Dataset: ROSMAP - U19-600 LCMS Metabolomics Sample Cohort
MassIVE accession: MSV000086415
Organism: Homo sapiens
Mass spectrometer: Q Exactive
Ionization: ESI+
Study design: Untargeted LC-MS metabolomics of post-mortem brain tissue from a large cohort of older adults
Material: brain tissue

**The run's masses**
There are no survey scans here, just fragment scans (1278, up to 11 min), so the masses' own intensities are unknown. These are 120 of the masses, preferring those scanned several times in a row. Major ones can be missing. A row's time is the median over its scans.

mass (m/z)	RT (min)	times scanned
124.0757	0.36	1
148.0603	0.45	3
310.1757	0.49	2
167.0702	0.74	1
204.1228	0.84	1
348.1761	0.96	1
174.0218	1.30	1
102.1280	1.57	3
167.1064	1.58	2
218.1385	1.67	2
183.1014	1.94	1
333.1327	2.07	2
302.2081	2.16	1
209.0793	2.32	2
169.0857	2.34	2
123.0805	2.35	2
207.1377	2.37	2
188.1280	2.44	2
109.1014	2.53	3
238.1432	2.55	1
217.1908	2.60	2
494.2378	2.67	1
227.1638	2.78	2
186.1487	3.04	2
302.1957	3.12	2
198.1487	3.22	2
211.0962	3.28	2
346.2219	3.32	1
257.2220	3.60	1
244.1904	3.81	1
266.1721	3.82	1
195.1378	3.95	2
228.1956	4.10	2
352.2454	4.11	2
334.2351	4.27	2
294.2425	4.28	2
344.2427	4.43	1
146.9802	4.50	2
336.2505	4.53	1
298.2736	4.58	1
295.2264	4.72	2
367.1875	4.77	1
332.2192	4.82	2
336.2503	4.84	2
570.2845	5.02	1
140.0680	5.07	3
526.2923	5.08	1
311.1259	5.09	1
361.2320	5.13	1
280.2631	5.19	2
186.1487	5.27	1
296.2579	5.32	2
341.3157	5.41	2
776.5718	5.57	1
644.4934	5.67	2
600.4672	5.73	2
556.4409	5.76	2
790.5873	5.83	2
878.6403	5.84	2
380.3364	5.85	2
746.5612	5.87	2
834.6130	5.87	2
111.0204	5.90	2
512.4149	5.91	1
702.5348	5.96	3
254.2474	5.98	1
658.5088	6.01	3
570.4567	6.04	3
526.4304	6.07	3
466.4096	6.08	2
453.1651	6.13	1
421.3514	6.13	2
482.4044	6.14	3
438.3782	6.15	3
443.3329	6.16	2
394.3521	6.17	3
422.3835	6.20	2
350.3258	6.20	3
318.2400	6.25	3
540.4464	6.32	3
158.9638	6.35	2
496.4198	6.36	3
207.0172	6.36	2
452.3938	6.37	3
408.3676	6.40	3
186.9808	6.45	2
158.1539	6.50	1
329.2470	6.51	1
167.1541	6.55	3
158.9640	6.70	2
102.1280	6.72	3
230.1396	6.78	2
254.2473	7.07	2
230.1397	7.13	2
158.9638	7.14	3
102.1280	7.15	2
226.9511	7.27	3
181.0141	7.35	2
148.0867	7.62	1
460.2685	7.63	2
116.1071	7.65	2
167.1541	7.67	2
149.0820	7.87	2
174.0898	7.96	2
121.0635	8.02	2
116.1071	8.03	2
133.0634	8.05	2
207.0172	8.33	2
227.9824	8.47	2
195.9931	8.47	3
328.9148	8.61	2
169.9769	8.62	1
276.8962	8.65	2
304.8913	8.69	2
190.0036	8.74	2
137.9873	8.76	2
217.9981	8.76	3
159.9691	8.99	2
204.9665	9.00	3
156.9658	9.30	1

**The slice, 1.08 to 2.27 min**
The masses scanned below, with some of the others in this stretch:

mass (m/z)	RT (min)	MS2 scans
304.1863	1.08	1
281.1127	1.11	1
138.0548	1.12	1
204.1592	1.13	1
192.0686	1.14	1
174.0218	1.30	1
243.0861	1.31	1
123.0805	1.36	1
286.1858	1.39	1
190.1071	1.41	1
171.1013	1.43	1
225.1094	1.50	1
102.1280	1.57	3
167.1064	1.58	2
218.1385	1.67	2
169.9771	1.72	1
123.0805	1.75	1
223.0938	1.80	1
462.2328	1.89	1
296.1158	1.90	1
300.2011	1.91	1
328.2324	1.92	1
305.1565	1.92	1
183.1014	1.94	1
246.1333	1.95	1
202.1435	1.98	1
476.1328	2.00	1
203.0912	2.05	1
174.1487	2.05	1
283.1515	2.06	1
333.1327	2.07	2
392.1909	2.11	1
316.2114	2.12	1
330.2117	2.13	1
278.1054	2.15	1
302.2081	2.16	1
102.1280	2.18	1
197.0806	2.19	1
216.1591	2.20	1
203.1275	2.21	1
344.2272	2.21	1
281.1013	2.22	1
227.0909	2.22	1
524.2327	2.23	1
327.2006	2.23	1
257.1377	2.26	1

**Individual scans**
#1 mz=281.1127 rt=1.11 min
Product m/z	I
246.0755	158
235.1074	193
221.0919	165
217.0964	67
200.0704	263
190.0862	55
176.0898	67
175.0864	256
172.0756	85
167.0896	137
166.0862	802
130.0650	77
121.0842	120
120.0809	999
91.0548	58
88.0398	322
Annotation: Marker ions: 120.0809 phenylalanine immonium. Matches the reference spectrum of Asp-Phe. Formula C13H16N2O5, ion [M+H]+, structure NC(CC(=O)O)C(=O)NC(Cc1ccccc1)C(=O)O. Class: Carboxylic acids and derivatives.

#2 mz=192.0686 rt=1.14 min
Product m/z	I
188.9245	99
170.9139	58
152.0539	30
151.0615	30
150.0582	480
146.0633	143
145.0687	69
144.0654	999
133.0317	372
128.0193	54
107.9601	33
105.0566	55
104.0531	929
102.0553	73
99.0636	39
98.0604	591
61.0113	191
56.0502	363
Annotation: Neutral losses: CH4S (methanethiol) to 144.0654. Putatively N-acetyl-dl-methionine (C7H13NO3S, [M+H]+): CSCCC(NC(C)=O)C(=O)O Alternative with the same formula: CCCC(=O)NC(CS)C(=O)O. Belongs to Organic acids and derivatives / Carboxylic acids and derivatives.

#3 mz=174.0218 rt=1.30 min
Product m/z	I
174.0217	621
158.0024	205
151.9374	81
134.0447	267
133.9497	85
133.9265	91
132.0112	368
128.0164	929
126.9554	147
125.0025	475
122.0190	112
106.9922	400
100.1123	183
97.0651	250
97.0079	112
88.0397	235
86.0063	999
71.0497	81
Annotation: The ion is C6H8NO3S+.
Structure candidates for C6H7NO3S [M+H]+, most likely first: CC(=O)C1=NC(C(=O)O)CS1 (in silico) 15%; 7-oxo-4-thia-1-azabicyclo[3.2.0]heptane-2-carboxylic acid, O=C(O)C1CSC2CC(=O)N21 7%; none of these 78%

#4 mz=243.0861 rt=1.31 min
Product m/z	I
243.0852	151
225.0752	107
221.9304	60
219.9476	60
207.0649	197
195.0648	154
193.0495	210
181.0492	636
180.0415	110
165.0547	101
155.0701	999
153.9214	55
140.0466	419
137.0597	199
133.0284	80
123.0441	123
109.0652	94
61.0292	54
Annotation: Peaks explained: 193.0495 C10H9O4+, 181.0492 C9H9O4+, 155.0701 C8H11O3+, 137.0597 C8H9O2+. C11H15O6+; most likely C11H14O6 as [M+H]+. No structure assigned. Class: Organooxygen compounds.
Structure candidates for C11H14O6 [M+H]+, most likely first: 2,3-dihydroxy-1-(4-hydroxy-3,5-dimethoxyphenyl)propan-1-one, COc1cc(C(=O)C(O)CO)cc(OC)c1O 48%; methyl 2-hydroxy-2-(4-hydroxy-3,5-dimethoxyphenyl)acetate, COC(=O)C(O)c1cc(OC)c(O)c(OC)c1 4%; none of these 48%

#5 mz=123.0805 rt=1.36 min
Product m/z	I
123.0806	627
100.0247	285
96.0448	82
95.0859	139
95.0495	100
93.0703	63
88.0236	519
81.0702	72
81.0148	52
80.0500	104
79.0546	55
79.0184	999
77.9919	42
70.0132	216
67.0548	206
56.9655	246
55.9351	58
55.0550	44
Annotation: C8H11O+; most likely C8H10O as [M+H]+. No structure assigned.

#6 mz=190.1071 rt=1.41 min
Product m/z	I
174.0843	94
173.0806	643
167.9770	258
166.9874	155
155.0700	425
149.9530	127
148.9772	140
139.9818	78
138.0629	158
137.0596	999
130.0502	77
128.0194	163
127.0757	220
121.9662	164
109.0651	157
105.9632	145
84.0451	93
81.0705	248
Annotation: C8H16NO4+; most likely C8H12O4 as [M+NH4]+. No structure assigned.

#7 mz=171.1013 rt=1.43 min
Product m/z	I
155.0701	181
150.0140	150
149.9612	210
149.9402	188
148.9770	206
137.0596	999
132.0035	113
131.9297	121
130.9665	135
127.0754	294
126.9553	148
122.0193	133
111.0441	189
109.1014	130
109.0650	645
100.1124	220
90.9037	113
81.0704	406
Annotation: C9H15O3+; most likely C9H14O3 as [M+H]+. No structure assigned.

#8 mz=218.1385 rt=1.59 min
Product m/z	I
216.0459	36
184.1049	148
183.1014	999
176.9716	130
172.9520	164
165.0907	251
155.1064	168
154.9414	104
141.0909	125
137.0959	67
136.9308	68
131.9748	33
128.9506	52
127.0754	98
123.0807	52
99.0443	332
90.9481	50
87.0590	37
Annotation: Peaks explained: 183.1014 C10H15O3+, 165.0907 C10H13O2+, 99.0443 C5H7O2+. C10H20NO4+; most likely C10H16O4 as [M+NH4]+. No structure assigned.
Structure candidates for C10H16O4 [M+NH4]+, most likely first: 6,9-dioxo-decanoic acid, CC(=O)CCC(=O)CCCCC(=O)O 17%; none of these 83%

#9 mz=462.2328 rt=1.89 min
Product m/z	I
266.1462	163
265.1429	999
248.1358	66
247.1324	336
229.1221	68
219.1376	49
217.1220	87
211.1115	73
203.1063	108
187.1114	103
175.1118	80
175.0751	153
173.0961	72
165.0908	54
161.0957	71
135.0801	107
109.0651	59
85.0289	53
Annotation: C21H36NO10+; most likely C21H32O10 as [M+NH4]+. No structure assigned. Class: Prenol lipids.
Structure candidates for C21H32O10 [M+NH4]+, most likely first: dihydrophaseic acid 4-O-glucoside, CC(C=CC1(O)C2(C)COC1(C)CC(OC1OC(CO)C(O)C(O)C1O)C2)=CC(=O)O 28%; CC1C2(OC3OC(CO)C(O)C(O)C3O)CC34CC(=O)OC3(CC(O)C4C)C1(C)CO2 5%; none of these 67%

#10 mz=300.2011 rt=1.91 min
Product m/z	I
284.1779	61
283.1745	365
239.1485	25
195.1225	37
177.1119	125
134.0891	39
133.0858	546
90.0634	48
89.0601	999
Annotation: Assigned product ions: 133.0858 C6H13O3+, 89.0601 C4H9O2+. [M+NH4]+ of C12H26O7: Hexaethylene glycol, OCCOCCOCCOCCOCCOCCO. Class: Organooxygen compounds.
Structure candidates for C12H26O7 [M+NH4]+, most likely first: Hexaethylene glycol, OCCOCCOCCOCCOCCOCCO 94%; none of these 6%

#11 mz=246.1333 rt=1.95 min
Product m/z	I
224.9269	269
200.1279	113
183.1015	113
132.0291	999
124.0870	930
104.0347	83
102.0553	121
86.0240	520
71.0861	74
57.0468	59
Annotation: C11H20NO5+; most likely C11H19NO5 as [M+H]+. No structure assigned. Class: Carboxylic acids and derivatives.
Structure candidates for C11H19NO5 [M+H]+, most likely first: CCCCCC(=O)CC(NCC(=O)O)C(=O)O (in silico) 21%; none of these 79%

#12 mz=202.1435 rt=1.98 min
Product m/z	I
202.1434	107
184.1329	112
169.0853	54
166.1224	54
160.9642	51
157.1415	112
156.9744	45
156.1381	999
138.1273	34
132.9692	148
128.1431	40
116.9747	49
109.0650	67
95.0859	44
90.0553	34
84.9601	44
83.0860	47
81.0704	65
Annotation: The ion is C10H20NO3+.

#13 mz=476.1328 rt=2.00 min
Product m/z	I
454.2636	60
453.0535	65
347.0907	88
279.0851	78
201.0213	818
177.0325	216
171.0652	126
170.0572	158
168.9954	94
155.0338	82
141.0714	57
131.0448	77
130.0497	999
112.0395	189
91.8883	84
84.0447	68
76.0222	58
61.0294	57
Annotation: C18H26N3O10S+; most likely C18H25N3O10S as [M+H]+. No structure assigned. Class: Carboxylic acids and derivatives.

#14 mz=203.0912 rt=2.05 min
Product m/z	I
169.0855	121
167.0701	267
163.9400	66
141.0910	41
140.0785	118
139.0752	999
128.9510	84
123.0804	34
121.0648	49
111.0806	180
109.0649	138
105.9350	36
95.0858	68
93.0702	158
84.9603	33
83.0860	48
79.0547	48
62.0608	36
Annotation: Assigned product ions: 167.0701 C9H11O3+, 139.0752 C8H11O2+, 111.0806 C7H11O+, 93.0702 C7H9+. C9H15O5+; most likely C9H14O5 as [M+H]+. No structure assigned.

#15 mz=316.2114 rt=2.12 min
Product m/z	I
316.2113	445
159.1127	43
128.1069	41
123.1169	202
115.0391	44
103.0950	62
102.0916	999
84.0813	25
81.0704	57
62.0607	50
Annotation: C16H30NO5+; most likely C16H29NO5 as [M+H]+. No structure assigned. Class: Fatty Acyls.
Structure candidates for C16H29NO5 [M+H]+, most likely first: COC(=O)CCC(=O)OCCN1C(C)(C)CC(O)CC1(C)C 11%; CC1(C)CC(OC(=O)CCCC(=O)O)CC(C)(C)N1CCO (in silico) 3%; COC(=O)CCC(=O)OC1CC(C)(C)N(CCO)C(C)(C)C1 (in silico) 3%; none of these 83%

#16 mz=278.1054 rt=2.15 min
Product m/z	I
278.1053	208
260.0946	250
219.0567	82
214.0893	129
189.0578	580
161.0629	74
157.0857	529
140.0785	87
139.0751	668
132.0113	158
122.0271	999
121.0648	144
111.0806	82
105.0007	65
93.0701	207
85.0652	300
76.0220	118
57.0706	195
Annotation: Fragment formulas: 189.0578 C8H13O3S+, 157.0857 C8H13O3+, 139.0751 C8H11O2+, 122.0271 C3H8NO2S+. C11H20NO5S+; most likely C11H19NO5S as [M+H]+. No structure assigned. Class: Carboxylic acids and derivatives.

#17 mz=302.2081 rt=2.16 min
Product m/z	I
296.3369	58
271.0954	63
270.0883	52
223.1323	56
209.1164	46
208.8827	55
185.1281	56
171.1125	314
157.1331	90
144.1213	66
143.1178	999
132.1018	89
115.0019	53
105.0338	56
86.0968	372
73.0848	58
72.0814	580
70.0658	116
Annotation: C14H28N3O4+; most likely C14H27N3O4 as [M+H]+. No structure assigned.
Structure candidates for C14H27N3O4 [M+H]+, most likely first: Ala-Val-Ile, CCC(C)C(NC(=O)C(NC(=O)C(C)N)C(C)C)C(=O)O 17%; Ala-Val-Leu, CC(C)CC(NC(=O)C(NC(=O)C(C)N)C(C)C)C(=O)O 12%; none of these 71%

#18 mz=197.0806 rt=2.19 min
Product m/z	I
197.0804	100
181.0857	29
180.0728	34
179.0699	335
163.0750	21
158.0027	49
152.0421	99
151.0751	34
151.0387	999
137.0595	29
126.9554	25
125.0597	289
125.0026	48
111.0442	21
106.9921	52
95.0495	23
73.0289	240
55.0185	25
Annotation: Peaks explained: 179.0699 C10H11O3+, 151.0387 C8H7O3+, 125.0597 C7H9O2+. C10H13O4+; most likely C10H12O4 as [M+H]+. No structure assigned. Class: Organooxygen compounds.
Structure candidates for C10H12O4 [M+H]+, most likely first: beta-Hydroxypropiovanillone, COc1cc(C(=O)CCO)ccc1O 12%; none of these 88%

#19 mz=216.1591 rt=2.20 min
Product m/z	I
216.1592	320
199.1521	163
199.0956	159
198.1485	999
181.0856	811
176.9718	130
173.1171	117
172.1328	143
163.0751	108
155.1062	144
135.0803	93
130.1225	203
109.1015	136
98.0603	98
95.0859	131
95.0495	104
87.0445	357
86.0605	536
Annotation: Assigned product ions: 198.1485 C11H20NO2+, 87.0445 C4H7O2+, 86.0605 C4H8NO+. C11H22NO3+; most likely C11H21NO3 as [M+H]+. No structure assigned.

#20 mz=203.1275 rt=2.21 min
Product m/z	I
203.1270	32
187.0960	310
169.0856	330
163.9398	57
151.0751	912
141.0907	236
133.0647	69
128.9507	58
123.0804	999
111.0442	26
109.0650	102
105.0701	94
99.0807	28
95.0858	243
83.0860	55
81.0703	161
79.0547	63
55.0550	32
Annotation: Assigned ions: 151.0751 C9H11O2+, 123.0804 C8H11O+. The ion is C10H19O4+.

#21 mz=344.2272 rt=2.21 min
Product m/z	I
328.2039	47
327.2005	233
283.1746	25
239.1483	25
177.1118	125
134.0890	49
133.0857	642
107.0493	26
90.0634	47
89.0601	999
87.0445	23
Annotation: [M+NH4]+ of C14H30O8: heptaethylene glycol, OCCOCCOCCOCCOCCOCCOCCO. Class: Organooxygen compounds.
Structure candidates for C14H30O8 [M+NH4]+, most likely first: heptaethylene glycol, OCCOCCOCCOCCOCCOCCOCCO 96%; none of these 4%

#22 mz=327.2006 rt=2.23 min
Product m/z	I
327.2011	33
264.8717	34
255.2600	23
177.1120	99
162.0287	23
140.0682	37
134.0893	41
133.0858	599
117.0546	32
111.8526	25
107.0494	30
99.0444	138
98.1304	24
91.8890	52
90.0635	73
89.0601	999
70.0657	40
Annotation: Elutes with scan 21, and the two masses fit one molecule, C14H30O8, as [M+NH4]+ there and [M+H]+ here. [M+H]+ of C14H30O8: heptaethylene glycol, OCCOCCOCCOCCOCCOCCOCCO. Class: Organooxygen compounds.
Structure candidates for C14H30O8 [M+H]+, most likely first: heptaethylene glycol, OCCOCCOCCOCCOCCOCCOCCO 98%; none of these 2%

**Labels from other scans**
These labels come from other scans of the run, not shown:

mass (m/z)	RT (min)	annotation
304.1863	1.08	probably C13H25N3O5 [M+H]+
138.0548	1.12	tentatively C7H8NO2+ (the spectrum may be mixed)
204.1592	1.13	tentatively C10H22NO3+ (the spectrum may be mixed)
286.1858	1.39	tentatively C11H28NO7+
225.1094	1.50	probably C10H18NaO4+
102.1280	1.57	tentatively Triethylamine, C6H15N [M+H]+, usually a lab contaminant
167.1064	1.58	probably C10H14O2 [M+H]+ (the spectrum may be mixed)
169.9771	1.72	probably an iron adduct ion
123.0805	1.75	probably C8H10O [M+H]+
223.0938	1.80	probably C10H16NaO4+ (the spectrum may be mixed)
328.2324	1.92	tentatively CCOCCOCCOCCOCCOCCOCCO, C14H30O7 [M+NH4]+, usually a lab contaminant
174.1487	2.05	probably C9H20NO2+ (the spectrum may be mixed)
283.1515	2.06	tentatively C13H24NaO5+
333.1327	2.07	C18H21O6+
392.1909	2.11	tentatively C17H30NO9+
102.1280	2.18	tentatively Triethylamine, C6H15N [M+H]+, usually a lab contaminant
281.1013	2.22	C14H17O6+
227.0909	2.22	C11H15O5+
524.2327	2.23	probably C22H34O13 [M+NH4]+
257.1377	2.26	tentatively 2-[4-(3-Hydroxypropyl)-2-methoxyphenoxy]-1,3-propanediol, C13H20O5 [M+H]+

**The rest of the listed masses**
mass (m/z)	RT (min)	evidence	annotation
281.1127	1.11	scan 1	putatively Asp-Phe, C13H16N2O5 [M+H]+
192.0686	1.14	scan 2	putatively N-acetyl-dl-methionine or an isomer, C7H13NO3S [M+H]+
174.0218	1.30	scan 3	C6H8NO3S+
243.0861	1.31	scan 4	probably C11H14O6 [M+H]+
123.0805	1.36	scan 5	probably C8H10O [M+H]+
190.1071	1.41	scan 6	probably C8H12O4 [M+NH4]+
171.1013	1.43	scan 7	probably C9H14O3 [M+H]+
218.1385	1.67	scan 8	probably C10H16O4 [M+NH4]+
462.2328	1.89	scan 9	probably C21H32O10 [M+NH4]+
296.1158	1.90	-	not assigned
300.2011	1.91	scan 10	Hexaethylene glycol, C12H26O7 [M+NH4]+, usually a lab contaminant
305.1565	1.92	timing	probably [M+Na]+ of the molecule that gives 300.2011 (Hexaethylene glycol), usually a lab contaminant
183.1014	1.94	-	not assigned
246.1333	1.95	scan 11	probably C11H19NO5 [M+H]+
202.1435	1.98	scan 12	C10H20NO3+
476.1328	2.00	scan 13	probably C18H25N3O10S [M+H]+
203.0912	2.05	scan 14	probably C9H14O5 [M+H]+
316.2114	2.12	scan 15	probably C16H29NO5 [M+H]+
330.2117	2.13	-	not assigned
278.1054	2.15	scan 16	probably C11H19NO5S [M+H]+
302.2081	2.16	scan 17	probably C14H27N3O4 [M+H]+
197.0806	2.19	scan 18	probably C10H12O4 [M+H]+
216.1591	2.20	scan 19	probably C11H21NO3 [M+H]+
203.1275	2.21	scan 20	C10H19O4+
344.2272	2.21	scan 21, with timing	probably [M+NH4]+ of the molecule that gives 327.2006 (heptaethylene glycol), usually a lab contaminant
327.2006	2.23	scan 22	heptaethylene glycol, C14H30O8 [M+H]+, usually a lab contaminant

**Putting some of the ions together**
- At 1.91 min, 2 masses probably come from one molecule, Hexaethylene glycol (C12H26O7), usually a lab contaminant: 300.2011 [M+NH4]+ and 305.1565 [M+Na]+.
- At 2.23 min, 2 masses probably come from one molecule, heptaethylene glycol (C14H30O8), usually a lab contaminant: 327.2006 [M+H]+ and 344.2272 [M+NH4]+.